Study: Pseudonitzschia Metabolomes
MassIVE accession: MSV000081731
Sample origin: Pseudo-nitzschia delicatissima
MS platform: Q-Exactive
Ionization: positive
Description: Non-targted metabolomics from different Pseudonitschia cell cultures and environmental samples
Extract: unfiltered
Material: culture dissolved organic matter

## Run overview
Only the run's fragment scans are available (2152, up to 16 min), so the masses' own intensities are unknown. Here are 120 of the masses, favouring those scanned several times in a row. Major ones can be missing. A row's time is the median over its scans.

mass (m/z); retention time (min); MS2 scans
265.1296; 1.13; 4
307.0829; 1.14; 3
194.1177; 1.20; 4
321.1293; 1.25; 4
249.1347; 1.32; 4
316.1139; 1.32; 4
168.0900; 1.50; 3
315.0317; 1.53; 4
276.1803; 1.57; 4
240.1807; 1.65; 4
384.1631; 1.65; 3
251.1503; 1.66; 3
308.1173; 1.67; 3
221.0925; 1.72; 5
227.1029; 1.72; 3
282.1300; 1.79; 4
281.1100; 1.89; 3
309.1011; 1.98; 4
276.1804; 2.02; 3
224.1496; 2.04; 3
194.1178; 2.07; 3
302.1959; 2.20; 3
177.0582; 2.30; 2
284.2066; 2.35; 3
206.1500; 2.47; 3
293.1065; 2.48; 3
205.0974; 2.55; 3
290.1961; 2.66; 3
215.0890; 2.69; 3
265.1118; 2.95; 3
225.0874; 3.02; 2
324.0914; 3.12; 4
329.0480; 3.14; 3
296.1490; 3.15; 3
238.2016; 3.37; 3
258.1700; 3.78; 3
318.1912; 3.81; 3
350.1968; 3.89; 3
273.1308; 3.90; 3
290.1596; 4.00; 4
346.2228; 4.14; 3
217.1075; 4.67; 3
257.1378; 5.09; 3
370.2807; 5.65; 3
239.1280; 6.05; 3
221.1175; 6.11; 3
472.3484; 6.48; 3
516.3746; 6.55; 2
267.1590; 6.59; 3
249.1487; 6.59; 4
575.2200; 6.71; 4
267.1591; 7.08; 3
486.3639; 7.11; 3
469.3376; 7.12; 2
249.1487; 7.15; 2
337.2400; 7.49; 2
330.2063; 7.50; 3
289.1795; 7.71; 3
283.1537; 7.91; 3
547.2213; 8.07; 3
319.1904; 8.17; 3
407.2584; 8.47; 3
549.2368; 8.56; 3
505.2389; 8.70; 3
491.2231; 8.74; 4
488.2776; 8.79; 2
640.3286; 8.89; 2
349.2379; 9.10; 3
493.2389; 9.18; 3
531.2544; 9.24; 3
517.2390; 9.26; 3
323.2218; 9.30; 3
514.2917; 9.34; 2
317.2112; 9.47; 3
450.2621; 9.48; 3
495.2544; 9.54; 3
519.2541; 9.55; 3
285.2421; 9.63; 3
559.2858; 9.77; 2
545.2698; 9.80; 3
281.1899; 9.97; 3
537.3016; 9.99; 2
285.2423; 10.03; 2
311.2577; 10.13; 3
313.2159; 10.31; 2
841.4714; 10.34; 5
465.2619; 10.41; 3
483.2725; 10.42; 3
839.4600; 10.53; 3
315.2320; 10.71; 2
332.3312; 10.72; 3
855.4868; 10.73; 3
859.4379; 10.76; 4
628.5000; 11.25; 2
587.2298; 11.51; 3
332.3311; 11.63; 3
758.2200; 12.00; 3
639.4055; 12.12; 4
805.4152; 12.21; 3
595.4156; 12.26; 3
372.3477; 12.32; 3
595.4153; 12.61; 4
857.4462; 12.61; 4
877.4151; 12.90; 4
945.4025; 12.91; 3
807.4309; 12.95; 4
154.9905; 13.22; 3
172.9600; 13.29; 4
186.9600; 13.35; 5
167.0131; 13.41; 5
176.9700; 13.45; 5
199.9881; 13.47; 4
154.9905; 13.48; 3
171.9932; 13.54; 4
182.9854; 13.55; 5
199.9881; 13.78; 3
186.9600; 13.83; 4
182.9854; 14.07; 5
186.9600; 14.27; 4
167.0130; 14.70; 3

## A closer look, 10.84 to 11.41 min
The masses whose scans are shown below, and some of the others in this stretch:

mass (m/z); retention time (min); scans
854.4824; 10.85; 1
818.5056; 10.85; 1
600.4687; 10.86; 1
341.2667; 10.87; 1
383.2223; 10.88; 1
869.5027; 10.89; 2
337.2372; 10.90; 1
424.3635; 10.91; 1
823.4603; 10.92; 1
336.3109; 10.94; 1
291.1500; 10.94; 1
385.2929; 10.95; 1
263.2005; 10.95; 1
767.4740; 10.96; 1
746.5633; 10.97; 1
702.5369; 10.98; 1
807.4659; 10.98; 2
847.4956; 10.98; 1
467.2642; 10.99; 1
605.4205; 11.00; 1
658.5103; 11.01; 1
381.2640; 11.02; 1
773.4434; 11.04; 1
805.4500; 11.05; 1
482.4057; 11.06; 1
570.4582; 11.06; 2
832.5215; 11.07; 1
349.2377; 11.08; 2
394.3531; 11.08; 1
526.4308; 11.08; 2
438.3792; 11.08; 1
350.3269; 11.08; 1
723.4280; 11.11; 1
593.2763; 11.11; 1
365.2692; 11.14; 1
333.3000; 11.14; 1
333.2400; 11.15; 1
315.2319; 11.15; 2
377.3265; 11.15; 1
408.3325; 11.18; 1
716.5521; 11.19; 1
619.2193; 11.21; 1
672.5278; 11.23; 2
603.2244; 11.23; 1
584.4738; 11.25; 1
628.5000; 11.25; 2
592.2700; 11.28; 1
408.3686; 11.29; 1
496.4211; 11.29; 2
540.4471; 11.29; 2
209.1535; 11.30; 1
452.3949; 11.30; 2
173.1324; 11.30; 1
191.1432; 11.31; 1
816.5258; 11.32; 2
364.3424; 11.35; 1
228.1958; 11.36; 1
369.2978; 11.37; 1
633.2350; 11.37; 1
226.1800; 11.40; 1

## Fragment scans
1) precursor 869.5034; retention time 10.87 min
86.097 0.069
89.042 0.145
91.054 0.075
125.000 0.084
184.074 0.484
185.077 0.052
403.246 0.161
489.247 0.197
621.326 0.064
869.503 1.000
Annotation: By mass alone: 91.054 C7H7+, 86.097 C5H12N+. No confident formula. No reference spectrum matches.

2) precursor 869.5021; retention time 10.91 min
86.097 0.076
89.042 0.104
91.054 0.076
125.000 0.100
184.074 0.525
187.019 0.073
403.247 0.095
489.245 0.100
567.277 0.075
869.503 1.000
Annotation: By mass alone: 91.054 C7H7+, 86.097 C5H12N+. No confident formula. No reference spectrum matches.

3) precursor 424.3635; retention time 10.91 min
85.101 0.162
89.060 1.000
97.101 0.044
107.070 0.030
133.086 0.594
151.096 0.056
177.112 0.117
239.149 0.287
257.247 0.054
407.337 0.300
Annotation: [M+NH4]+ of C22H46O6; probably Laureth-5, CCCCCCCCCCCCOCCOCCOCCOCCOCCO or a near isomer. Class: Organooxygen compounds.
Assigned peaks: m/z 85.101 C6H13+; m/z 97.101 C7H13+; m/z 151.096 C6H15O4+; m/z 239.149 C10H23O6+ (C12H27N lost); m/z 407.337 C22H47O6+ (NH3 lost)

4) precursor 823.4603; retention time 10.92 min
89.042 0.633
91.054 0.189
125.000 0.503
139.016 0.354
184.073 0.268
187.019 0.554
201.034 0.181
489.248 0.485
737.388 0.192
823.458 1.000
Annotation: By mass alone: 91.054 C7H7+. No confident formula. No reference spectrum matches.

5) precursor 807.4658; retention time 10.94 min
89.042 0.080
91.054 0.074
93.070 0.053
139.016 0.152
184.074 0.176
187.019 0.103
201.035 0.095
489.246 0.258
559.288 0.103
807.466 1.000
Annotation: By mass alone: 93.070 C7H9+, 91.054 C7H7+. No confident formula. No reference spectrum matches.

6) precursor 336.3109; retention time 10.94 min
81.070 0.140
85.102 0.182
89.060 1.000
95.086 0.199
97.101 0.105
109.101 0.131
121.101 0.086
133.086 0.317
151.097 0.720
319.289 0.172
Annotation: [M+NH4]+ of C18H38O4; probably Triethylene Glycol Monododecyl Ether, CCCCCCCCCCCCOCCOCCOCCO or a near isomer.
Assigned peaks: m/z 81.070 C6H9+; m/z 85.102 C6H13+; m/z 95.086 C7H11+; m/z 97.101 C7H13+; m/z 109.101 C8H13+; m/z 121.101 C9H13+; m/z 151.097 C6H15O4+ (C12H27N lost)

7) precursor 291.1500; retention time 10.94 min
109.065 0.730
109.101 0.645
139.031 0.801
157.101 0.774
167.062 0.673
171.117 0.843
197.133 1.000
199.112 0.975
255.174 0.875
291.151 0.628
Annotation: Losses from the precursor: HCl to 255.174. By mass alone: 171.117 C13H15+, 157.101 C12H13+, 109.101 C8H13+, 109.065 C7H9O+. No confident formula. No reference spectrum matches.

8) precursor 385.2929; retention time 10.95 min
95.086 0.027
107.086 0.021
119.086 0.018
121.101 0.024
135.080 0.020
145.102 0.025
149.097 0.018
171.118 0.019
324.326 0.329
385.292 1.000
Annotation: Ion formula C20H42NaO5+; adduct and structure open. Another ion of the same compound would help confirm this.

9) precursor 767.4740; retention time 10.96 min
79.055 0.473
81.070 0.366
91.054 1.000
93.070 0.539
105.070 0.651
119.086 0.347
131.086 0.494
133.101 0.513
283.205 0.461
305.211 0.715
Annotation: By mass alone: 133.101 C10H13+, 131.086 C10H11+, 119.086 C9H11+, 105.070 C8H9+, 93.070 C7H9+, 91.054 C7H7+, 81.070 C6H9+, 79.055 C6H7+. No confident formula. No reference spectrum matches.

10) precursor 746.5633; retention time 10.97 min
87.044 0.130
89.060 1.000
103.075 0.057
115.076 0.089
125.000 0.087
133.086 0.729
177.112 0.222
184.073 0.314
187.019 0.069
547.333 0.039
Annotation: By mass alone: 133.086 C6H13O3+, 115.076 C6H11O2+, 89.060 C4H9O2+, 87.044 C4H7O2+. No confident formula. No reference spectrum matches.

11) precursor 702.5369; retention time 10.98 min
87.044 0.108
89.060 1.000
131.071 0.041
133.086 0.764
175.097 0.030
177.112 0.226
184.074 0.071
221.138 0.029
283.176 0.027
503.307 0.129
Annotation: Ion formula probably C35H76NO12+.
Assigned peaks: m/z 87.044 C4H7O2+; m/z 89.060 C4H9O2+; m/z 131.071 C6H11O3+; m/z 133.086 C6H13O3+; m/z 177.112 C8H17O4+; m/z 503.307 C22H47O12+ (C13H29N lost)
Possible structures for C35H72O12 [M+NH4]+ (probability): CCCCCCCCCCCCCOCCOCCOCCOCCOCCOCCOCCOCCOCCOCCOCCO (0.41); none of these (0.59)

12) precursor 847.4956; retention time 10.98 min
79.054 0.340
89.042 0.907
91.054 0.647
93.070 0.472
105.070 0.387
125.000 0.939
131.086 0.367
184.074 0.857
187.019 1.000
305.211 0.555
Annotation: By mass alone: 131.086 C10H11+, 105.070 C8H9+, 93.070 C7H9+, 91.054 C7H7+, 79.054 C6H7+. No confident formula. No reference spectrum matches.

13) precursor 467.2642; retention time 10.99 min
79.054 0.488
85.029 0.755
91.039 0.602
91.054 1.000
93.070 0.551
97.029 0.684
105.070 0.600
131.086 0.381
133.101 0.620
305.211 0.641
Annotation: Likely the lipid MGMG 16:4 (C25H40O9, [M+H-H2O]+).
Assigned peaks: m/z 79.054 C6H7+; m/z 85.029 C4H5O2+; m/z 91.039 C3H7O3+; m/z 91.054 C7H7+; m/z 93.070 C7H9+; m/z 97.029 C5H5O2+; m/z 105.070 C8H9+; m/z 131.086 C10H11+; m/z 133.101 C10H13+; m/z 305.211 C19H29O3+ (C6H10O5 lost)

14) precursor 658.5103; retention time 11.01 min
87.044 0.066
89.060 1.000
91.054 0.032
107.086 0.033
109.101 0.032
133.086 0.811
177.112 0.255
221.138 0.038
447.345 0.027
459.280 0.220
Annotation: C33H72NO11+; most likely C33H68O11 as [M+NH4]+. No structure assigned. Class: Organooxygen compounds.
Assigned peaks: m/z 87.044 C4H7O2+; m/z 89.060 C4H9O2+; m/z 133.086 C6H13O3+; m/z 177.112 C8H17O4+; m/z 459.280 C20H43O11+ (C13H29N lost)
Possible structures for C33H68O11 [M+NH4]+ (probability): C13-Alcohol-10-ethoxylate, CCCCCCCCCCCCCOCCOCCOCCOCCOCCOCCOCCOCCOCCOCCO (0.23); CCCCCCCCCCCC(C)OCCOCCOCCOCCOCCOCCOCCOCCOCCOCCO (0.20); CC(C)CCCCCCCCCCOCCOCCOCCOCCOCCOCCOCCOCCOCCOCCO (0.05); none of these (0.52)

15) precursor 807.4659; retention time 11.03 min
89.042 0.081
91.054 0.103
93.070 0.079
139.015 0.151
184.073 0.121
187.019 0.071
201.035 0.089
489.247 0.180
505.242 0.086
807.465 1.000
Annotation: By mass alone: 93.070 C7H9+, 91.054 C7H7+. No confident formula. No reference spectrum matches.

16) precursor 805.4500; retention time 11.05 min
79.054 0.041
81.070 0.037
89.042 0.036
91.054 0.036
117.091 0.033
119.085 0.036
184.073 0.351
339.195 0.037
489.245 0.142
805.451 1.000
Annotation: By mass alone: 119.085 C9H11+, 117.091 C6H13O2+, 91.054 C7H7+, 81.070 C6H9+, 79.054 C6H7+. No confident formula. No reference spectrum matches.

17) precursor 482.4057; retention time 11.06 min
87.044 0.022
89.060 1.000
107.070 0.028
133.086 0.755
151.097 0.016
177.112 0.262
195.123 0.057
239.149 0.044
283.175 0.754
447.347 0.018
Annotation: C25H56NO7+; most likely C25H52O7 as [M+NH4]+. No structure assigned. Class: Organooxygen compounds.
Assigned peaks: m/z 195.123 C8H19O5+; m/z 239.149 C10H23O6+; m/z 283.175 C12H27O7+ (C13H29N lost)
Possible structures for C25H52O7 [M+NH4]+ (probability): CCCCCCCCCCCCCOCCOCCOCCOCCOCCOCCO (0.27); CCCCCCCCCCCC(C)OCCOCCOCCOCCOCCOCCO (in silico) (0.08); none of these (0.65)

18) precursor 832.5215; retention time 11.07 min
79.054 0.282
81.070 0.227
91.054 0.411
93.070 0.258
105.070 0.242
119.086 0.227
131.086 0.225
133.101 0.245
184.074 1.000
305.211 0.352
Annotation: By mass alone: 133.101 C10H13+, 131.086 C10H11+, 119.086 C9H11+, 105.070 C8H9+, 93.070 C7H9+, 91.054 C7H7+, 81.070 C6H9+, 79.054 C6H7+. No confident formula. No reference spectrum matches.

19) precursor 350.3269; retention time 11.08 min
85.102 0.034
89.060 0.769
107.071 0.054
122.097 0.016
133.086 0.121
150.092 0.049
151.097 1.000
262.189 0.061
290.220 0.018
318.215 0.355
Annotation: [M+NH4]+ of C19H40O4; a weak lead is 2-[2-(2-tridecoxyethoxy)ethoxy]ethanol, CCCCCCCCCCCCCOCCOCCOCCO or something close to it. Class: Organooxygen compounds.
Assigned peaks: m/z 107.071 C4H11O3+; m/z 151.097 C6H15O4+ (C13H29N lost)
Possible structures for C19H40O4 [M+NH4]+ (probability): 2-[2-(2-tridecoxyethoxy)ethoxy]ethanol, CCCCCCCCCCCCCOCCOCCOCCO (0.43); 2-[2-[2-(11-methyldodecoxy)ethoxy]ethoxy]ethanol, CC(C)CCCCCCCCCCOCCOCCOCCO (0.03); none of these (0.54)

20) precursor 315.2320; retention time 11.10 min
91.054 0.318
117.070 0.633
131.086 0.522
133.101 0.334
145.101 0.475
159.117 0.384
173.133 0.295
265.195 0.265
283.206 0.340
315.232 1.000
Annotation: A weak lead: FA 20:5;O methyl ester, C21H32O3, [M+H-H2O]+.
Assigned peaks: m/z 91.054 C7H7+; m/z 117.070 C9H9+ (C12H22O2 lost); m/z 131.086 C10H11+ (C11H20O2 lost); m/z 133.101 C10H13+ (C11H18O2 lost); m/z 145.101 C11H13+ (C10H18O2 lost); m/z 159.117 C12H15+ (C9H16O2 lost); m/z 173.133 C13H17+ (C8H14O2 lost); m/z 265.195 C20H25+; m/z 283.206 C20H27O+ (CH4O lost); m/z 315.232 C21H31O2+ (precursor)

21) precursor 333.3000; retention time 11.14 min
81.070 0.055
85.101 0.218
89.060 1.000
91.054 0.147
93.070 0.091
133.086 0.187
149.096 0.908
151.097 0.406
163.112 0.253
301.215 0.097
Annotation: Appears at about the same time as scan 19, and together they fit one molecule, C19H40O4, as [M+NH4]+ there and [M+H]+ here. So this ion is probably C19H41O4+.
Assigned peaks: m/z 81.070 C6H9+; m/z 85.101 C6H13+; m/z 91.054 C7H7+; m/z 93.070 C7H9+; m/z 151.097 C6H15O4+ (C13H26 lost)
Possible structures for C19H40O4 [M+H]+ (probability): 2-[2-(2-tridecoxyethoxy)ethoxy]ethanol, CCCCCCCCCCCCCOCCOCCOCCO (0.15); none of these (0.85)

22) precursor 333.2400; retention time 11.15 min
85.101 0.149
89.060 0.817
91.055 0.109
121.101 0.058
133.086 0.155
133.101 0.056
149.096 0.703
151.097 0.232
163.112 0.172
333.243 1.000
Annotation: Ion formula probably C21H33O3+.
Assigned peaks: m/z 85.101 C6H13+; m/z 91.055 C7H7+; m/z 121.101 C9H13+; m/z 133.101 C10H13+; m/z 149.096 C10H13O+ (C11H20O2 lost); m/z 163.112 C11H15O+ (C10H18O2 lost); m/z 333.243 C21H33O3+ (precursor)

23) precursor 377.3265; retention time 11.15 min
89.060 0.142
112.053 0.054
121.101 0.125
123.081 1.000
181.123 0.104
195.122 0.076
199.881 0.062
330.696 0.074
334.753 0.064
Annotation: C21H45O5+; most likely C21H44O5 as [M+H]+. No structure assigned. Class: Organooxygen compounds. This scan alone may not settle the call.
Assigned peaks: m/z 121.101 C9H13+; m/z 123.081 C8H11O+; m/z 181.123 C11H17O2+
Possible structures for C21H44O5 [M+H]+ (probability): 2-[2-[2-(2-tridecoxyethoxy)ethoxy]ethoxy]ethanol, CCCCCCCCCCCCCOCCOCCOCCOCCO (0.38); 2-[2-[2-[2-(11-methyldodecoxy)ethoxy]ethoxy]ethoxy]ethanol, CC(C)CCCCCCCCCCOCCOCCOCCOCCO (0.03); none of these (0.59)

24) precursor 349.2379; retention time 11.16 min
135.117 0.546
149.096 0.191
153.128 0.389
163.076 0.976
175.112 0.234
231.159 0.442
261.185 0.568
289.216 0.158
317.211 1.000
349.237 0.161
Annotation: C21H33O4+; most likely C21H32O4 as [M+H]+. No structure assigned.
Assigned peaks: m/z 135.117 C10H15+; m/z 149.096 C10H13O+; m/z 153.128 C10H17O+ (C11H16O3 lost); m/z 163.076 C10H11O2+ (C11H22O2 lost); m/z 175.112 C12H15O+ (C9H18O3 lost); m/z 231.159 C12H23O4+ (C9H10 lost); m/z 261.185 C17H25O2+ (C4H8O2 lost); m/z 289.216 C19H29O2+ (C2H4O2 lost); m/z 317.211 C20H29O3+ (CH4O lost); m/z 349.237 C21H33O4+ (precursor)

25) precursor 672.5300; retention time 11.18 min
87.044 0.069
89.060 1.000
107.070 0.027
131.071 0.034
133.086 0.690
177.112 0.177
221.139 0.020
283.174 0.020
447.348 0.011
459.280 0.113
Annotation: [M+NH4]+ of C34H70O11; a weak lead is CCCCCCCCCCCCCCOCCOCCOCCOCCOCCOCCOCCOCCOCCOCCO or something close to it. Class: Organooxygen compounds.
Assigned peaks: m/z 87.044 C4H7O2+; m/z 89.060 C4H9O2+; m/z 133.086 C6H13O3+; m/z 177.112 C8H17O4+; m/z 459.280 C20H43O11+

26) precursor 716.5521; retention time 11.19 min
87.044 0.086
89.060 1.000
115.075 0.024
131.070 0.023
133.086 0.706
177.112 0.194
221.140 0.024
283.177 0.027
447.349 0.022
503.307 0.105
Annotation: C36H78NO12+; most likely C36H74O12 as [M+NH4]+. No structure assigned. Class: Organooxygen compounds.
Assigned peaks: m/z 87.044 C4H7O2+; m/z 89.060 C4H9O2+; m/z 133.086 C6H13O3+; m/z 177.112 C8H17O4+; m/z 503.307 C22H47O12+
Possible structures for C36H74O12 [M+NH4]+ (probability): CCCCCCCCCCCCCCOCCOCCOCCOCCOCCOCCOCCOCCOCCOCCOCCO (0.46); none of these (0.54)

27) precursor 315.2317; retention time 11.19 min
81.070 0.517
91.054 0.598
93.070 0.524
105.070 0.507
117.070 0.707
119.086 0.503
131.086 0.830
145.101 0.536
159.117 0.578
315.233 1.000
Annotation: A weak lead: FA 20:5;O methyl ester, C21H32O3, [M+H-H2O]+.
Assigned peaks: m/z 81.070 C6H9+; m/z 91.054 C7H7+; m/z 93.070 C7H9+; m/z 105.070 C8H9+; m/z 117.070 C9H9+ (C12H22O2 lost); m/z 119.086 C9H11+ (C12H20O2 lost); m/z 131.086 C10H11+ (C11H20O2 lost); m/z 145.101 C11H13+ (C10H18O2 lost); m/z 159.117 C12H15+ (C9H16O2 lost); m/z 315.233 C21H31O2+ (precursor)

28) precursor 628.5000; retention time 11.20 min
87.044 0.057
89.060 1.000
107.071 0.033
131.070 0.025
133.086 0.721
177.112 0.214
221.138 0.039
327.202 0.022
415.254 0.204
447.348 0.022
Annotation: [M+NH4]+ of C32H66O10; a weak lead is CCCCCCCCCCCCCCOCCOCCOCCOCCOCCOCCOCCOCCOCCO or something close to it. Class: Organooxygen compounds.
Assigned peaks: m/z 87.044 C4H7O2+; m/z 89.060 C4H9O2+; m/z 133.086 C6H13O3+; m/z 177.112 C8H17O4+; m/z 415.254 C18H39O10+

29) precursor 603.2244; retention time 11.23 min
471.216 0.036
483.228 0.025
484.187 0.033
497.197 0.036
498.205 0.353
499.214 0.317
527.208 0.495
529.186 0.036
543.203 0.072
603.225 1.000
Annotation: Ion formula probably C35H31N4O6+.
Assigned peaks: m/z 484.187 C28H26N3O5+ (C7H5NO lost); m/z 527.208 C33H27N4O3+ (C2H4O3 lost); m/z 543.203 C33H27N4O4+ (C2H4O2 lost); m/z 603.225 C35H31N4O6+ (precursor)
Possible structures for C35H30N4O6 [M+H]+ (probability): C=CC1=C(C)C2=NC1=CC1=C(C)C3=C(O)C(O)(C(=O)OC)C(=C4N=C(C=c5[nH]c(c(C=C)c5C)=C2)C(C)=C4C=CC(=O)O)C3=N1 (0.46); none of these (0.54)

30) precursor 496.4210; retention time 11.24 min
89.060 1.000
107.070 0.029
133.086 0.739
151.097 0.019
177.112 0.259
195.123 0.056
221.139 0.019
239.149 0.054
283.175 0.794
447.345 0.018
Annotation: C26H58NO7+; most likely C26H54O7 as [M+NH4]+. No structure assigned. Class: Organooxygen compounds.
Assigned peaks: m/z 195.123 C8H19O5+; m/z 239.149 C10H23O6+; m/z 283.175 C12H27O7+

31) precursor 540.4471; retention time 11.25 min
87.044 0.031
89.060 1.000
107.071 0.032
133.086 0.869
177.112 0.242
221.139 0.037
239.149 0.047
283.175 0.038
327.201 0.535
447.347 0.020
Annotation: [M+NH4]+ of C28H58O8; a weak lead is CCCCCCCCCCCCCCOCCOCCOCCOCCOCCOCCOCCO or something close to it. Class: Organooxygen compounds.
Assigned peaks: m/z 239.149 C10H23O6+; m/z 327.201 C14H31O8+

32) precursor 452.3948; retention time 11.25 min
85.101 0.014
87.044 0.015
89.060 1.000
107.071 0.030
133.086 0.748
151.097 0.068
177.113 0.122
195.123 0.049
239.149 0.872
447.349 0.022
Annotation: [M+NH4]+ of C24H50O6; probably CCCCCCCCCCCCCCOCCOCCOCCOCCOCCO or a near isomer. Class: Organooxygen compounds.
Assigned peaks: m/z 151.097 C6H15O4+; m/z 195.123 C8H19O5+; m/z 239.149 C10H23O6+

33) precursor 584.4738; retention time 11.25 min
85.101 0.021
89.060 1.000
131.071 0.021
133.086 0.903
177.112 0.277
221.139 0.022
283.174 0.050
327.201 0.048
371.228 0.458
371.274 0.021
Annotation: [M+NH4]+ of C30H62O9; a weak lead is CCCCCCCCCCCCCCOCCOCCOCCOCCOCCOCCOCCOCCO or something close to it. Class: Organooxygen compounds.
Assigned peaks: m/z 89.060 C4H9O2+; m/z 133.086 C6H13O3+; m/z 177.112 C8H17O4+; m/z 327.201 C14H31O8+; m/z 371.228 C16H35O9+

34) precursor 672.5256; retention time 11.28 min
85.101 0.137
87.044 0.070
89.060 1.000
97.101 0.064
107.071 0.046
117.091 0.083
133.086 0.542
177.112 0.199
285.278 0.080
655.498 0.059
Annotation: C34H74NO11+; most likely C34H70O11 as [M+NH4]+. No structure assigned. Class: Organooxygen compounds.
Assigned peaks: m/z 85.101 C6H13+; m/z 87.044 C4H7O2+; m/z 89.060 C4H9O2+; m/z 97.101 C7H13+; m/z 107.071 C4H11O3+; m/z 117.091 C6H13O2+; m/z 133.086 C6H13O3+; m/z 177.112 C8H17O4+; m/z 285.278 C18H37O2+; m/z 655.498 C34H71O11+ (NH3 lost)
Possible structures for C34H70O11 [M+NH4]+ (probability): CCCCCCCCCCCCCCOCCOCCOCCOCCOCCOCCOCCOCCOCCOCCO (0.28); CCCCCCCCCCCCC(C)OCCOCCOCCOCCOCCOCCOCCOCCOCCOCCO (in silico) (0.05); none of these (0.67)

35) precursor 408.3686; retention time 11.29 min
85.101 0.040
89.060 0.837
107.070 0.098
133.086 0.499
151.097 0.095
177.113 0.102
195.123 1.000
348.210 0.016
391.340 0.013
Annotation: [M+NH4]+ of C22H46O5; a weak lead is 2-[2-[2-(2-tetradecoxyethoxy)ethoxy]ethoxy]ethanol, CCCCCCCCCCCCCCOCCOCCOCCOCCO or something close to it. Class: Organooxygen compounds.
Assigned peaks: m/z 85.101 C6H13+; m/z 107.070 C4H11O3+; m/z 151.097 C6H15O4+; m/z 195.123 C8H19O5+

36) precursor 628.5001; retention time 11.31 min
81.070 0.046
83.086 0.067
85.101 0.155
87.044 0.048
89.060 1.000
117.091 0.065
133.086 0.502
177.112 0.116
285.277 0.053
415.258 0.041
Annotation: [M+NH4]+ of C32H66O10; a weak lead is CCCCCCCCCCCCCCOCCOCCOCCOCCOCCOCCOCCOCCOCCO or something close to it. Class: Organooxygen compounds.
Assigned peaks: m/z 81.070 C6H9+; m/z 83.086 C6H11+; m/z 85.101 C6H13+; m/z 87.044 C4H7O2+; m/z 89.060 C4H9O2+; m/z 117.091 C6H13O2+; m/z 133.086 C6H13O3+; m/z 177.112 C8H17O4+

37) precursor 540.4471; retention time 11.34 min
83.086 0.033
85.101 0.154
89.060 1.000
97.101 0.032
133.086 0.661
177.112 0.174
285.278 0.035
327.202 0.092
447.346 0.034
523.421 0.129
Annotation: [M+NH4]+ of C28H58O8; a weak lead is CCCCCCCCCCCCCCOCCOCCOCCOCCOCCOCCOCCO or something close to it. Class: Organooxygen compounds.
Assigned peaks: m/z 85.101 C6H13+; m/z 327.202 C14H31O8+; m/z 523.421 C28H59O8+ (NH3 lost)

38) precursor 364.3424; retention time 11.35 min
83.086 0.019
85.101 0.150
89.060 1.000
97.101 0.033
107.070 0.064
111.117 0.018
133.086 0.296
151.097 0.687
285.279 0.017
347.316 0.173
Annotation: [M+NH4]+ of C20H42O4; a weak lead is 2-[2-(2-tetradecoxyethoxy)ethoxy]ethanol, CCCCCCCCCCCCCCOCCOCCOCCO or something close to it. Class: Organooxygen compounds.
Assigned peaks: m/z 85.101 C6H13+; m/z 107.070 C4H11O3+; m/z 151.097 C6H15O4+; m/z 347.316 C20H43O4+ (NH3 lost)

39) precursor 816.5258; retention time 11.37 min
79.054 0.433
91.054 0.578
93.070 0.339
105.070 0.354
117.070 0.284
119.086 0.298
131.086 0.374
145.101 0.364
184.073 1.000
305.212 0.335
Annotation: By mass alone: 145.101 C11H13+, 131.086 C10H11+, 119.086 C9H11+, 117.070 C9H9+, 105.070 C8H9+, 93.070 C7H9+, 91.054 C7H7+, 79.054 C6H7+. No confident formula. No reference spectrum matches.

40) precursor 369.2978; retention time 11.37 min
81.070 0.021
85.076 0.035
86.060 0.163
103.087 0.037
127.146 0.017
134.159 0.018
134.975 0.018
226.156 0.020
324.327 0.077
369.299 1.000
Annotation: Elutes with scan 38, and the two masses fit one molecule, C20H42O4, as [M+NH4]+ there and [M+Na]+ here. That would make the ion C20H42NaO4+.

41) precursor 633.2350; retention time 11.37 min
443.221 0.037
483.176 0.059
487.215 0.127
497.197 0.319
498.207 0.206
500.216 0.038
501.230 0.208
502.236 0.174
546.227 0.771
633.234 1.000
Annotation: Tentative formulas, best first: C31H36F3N4O5S+ 0.14. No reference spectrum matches.

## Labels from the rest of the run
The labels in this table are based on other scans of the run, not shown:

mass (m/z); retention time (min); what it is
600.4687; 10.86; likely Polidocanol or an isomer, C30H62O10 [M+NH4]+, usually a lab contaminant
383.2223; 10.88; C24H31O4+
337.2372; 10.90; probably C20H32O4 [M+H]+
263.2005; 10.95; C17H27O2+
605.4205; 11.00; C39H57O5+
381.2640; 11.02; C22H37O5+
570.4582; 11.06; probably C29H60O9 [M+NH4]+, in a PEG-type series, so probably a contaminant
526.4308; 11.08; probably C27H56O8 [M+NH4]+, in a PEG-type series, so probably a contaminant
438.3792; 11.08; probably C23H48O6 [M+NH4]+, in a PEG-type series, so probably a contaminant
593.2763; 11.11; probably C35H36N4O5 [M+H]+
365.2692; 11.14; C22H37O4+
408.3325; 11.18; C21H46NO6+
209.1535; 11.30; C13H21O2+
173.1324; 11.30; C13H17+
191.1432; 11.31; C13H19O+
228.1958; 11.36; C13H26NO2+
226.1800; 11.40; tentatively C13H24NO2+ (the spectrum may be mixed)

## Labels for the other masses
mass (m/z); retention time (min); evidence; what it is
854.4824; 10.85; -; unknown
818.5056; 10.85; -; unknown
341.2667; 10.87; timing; probably [M+Na]+ of the molecule that gives 336.3109 (likely Triethylene Glycol Monododecyl Ether or an isomer), usually a lab contaminant
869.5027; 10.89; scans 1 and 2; unknown
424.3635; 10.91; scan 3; likely Laureth-5 or an isomer, C22H46O6 [M+NH4]+, usually a lab contaminant
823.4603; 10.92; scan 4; unknown
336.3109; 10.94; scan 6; likely Triethylene Glycol Monododecyl Ether or an isomer, C18H38O4 [M+NH4]+, usually a lab contaminant
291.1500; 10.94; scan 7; unknown
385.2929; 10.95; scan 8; probably C20H42NaO5+
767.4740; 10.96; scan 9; unknown
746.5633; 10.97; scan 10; unknown
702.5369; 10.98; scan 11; tentatively C35H76NO12+
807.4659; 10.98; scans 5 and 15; unknown
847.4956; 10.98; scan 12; unknown
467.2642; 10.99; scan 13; likely MGMG 16:4, C25H40O9 [M+H-H2O]+
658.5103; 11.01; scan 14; probably C33H68O11 [M+NH4]+
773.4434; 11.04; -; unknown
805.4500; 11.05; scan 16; unknown
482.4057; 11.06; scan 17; probably C25H52O7 [M+NH4]+, in a PEG-type series, so probably a contaminant
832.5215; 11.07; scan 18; unknown
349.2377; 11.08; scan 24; probably C21H32O4 [M+H]+
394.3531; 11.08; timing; probably [M+NH4]+ of the molecule that gives 377.3265 (C21H44O5)
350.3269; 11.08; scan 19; tentatively 2-[2-(2-tridecoxyethoxy)ethoxy]ethanol or an isomer, C19H40O4 [M+NH4]+, usually a lab contaminant
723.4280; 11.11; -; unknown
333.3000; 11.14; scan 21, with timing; probably [M+H]+ of the molecule that gives 350.3269 (tentatively 2-[2-(2-tridecoxyethoxy)ethoxy]ethanol or an isomer), usually a lab contaminant
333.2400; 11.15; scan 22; tentatively C21H33O3+
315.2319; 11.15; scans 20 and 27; tentatively FA 20:5;O methyl ester, C21H32O3 [M+H-H2O]+
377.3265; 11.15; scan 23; probably C21H44O5 [M+H]+
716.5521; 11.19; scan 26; probably C36H74O12 [M+NH4]+, in a PEG-type series, so probably a contaminant
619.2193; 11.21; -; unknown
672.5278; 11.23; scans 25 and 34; tentatively CCCCCCCCCCCCCCOCCOCCOCCOCCOCCOCCOCCOCCOCCOCCO or an isomer, C34H70O11 [M+NH4]+, usually a lab contaminant
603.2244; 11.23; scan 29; tentatively C35H31N4O6+
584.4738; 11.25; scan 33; tentatively CCCCCCCCCCCCCCOCCOCCOCCOCCOCCOCCOCCOCCO or an isomer, C30H62O9 [M+NH4]+, usually a lab contaminant
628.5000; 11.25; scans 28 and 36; tentatively CCCCCCCCCCCCCCOCCOCCOCCOCCOCCOCCOCCOCCOCCO or an isomer, C32H66O10 [M+NH4]+, usually a lab contaminant
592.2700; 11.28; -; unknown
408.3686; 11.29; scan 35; tentatively 2-[2-[2-(2-tetradecoxyethoxy)ethoxy]ethoxy]ethanol or an isomer, C22H46O5 [M+NH4]+, usually a lab contaminant
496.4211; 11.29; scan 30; probably C26H54O7 [M+NH4]+, in a PEG-type series, so probably a contaminant
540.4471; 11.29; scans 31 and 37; tentatively CCCCCCCCCCCCCCOCCOCCOCCOCCOCCOCCOCCO or an isomer, C28H58O8 [M+NH4]+, usually a lab contaminant
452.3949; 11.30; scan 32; likely CCCCCCCCCCCCCCOCCOCCOCCOCCOCCO or an isomer, C24H50O6 [M+NH4]+, usually a lab contaminant
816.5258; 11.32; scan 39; unknown
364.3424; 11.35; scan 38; tentatively 2-[2-(2-tetradecoxyethoxy)ethoxy]ethanol or an isomer, C20H42O4 [M+NH4]+, usually a lab contaminant
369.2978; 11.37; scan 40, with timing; probably [M+Na]+ of the molecule that gives 364.3424 (tentatively 2-[2-(2-tetradecoxyethoxy)ethoxy]ethanol or an isomer), usually a lab contaminant
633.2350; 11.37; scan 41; unknown

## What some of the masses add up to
- At 10.94 min, 2 masses probably come from one molecule, likely Triethylene Glycol Monododecyl Ether or an isomer (C18H38O4), usually a lab contaminant: 336.3109 [M+NH4]+ and 341.2667 [M+Na]+.
- At 11.08 min, 2 masses probably come from one molecule, tentatively 2-[2-(2-tridecoxyethoxy)ethoxy]ethanol or an isomer (C19H40O4), usually a lab contaminant: 350.3269 [M+NH4]+ and 333.3000 [M+H]+.
- At 11.15 min, 2 masses probably come from one molecule, C21H44O5: 377.3265 [M+H]+ and 394.3531 [M+NH4]+.
- At 11.35 min, 2 masses probably come from one molecule, tentatively 2-[2-(2-tetradecoxyethoxy)ethoxy]ethanol or an isomer (C20H42O4), usually a lab contaminant: 364.3424 [M+NH4]+ and 369.2978 [M+Na]+.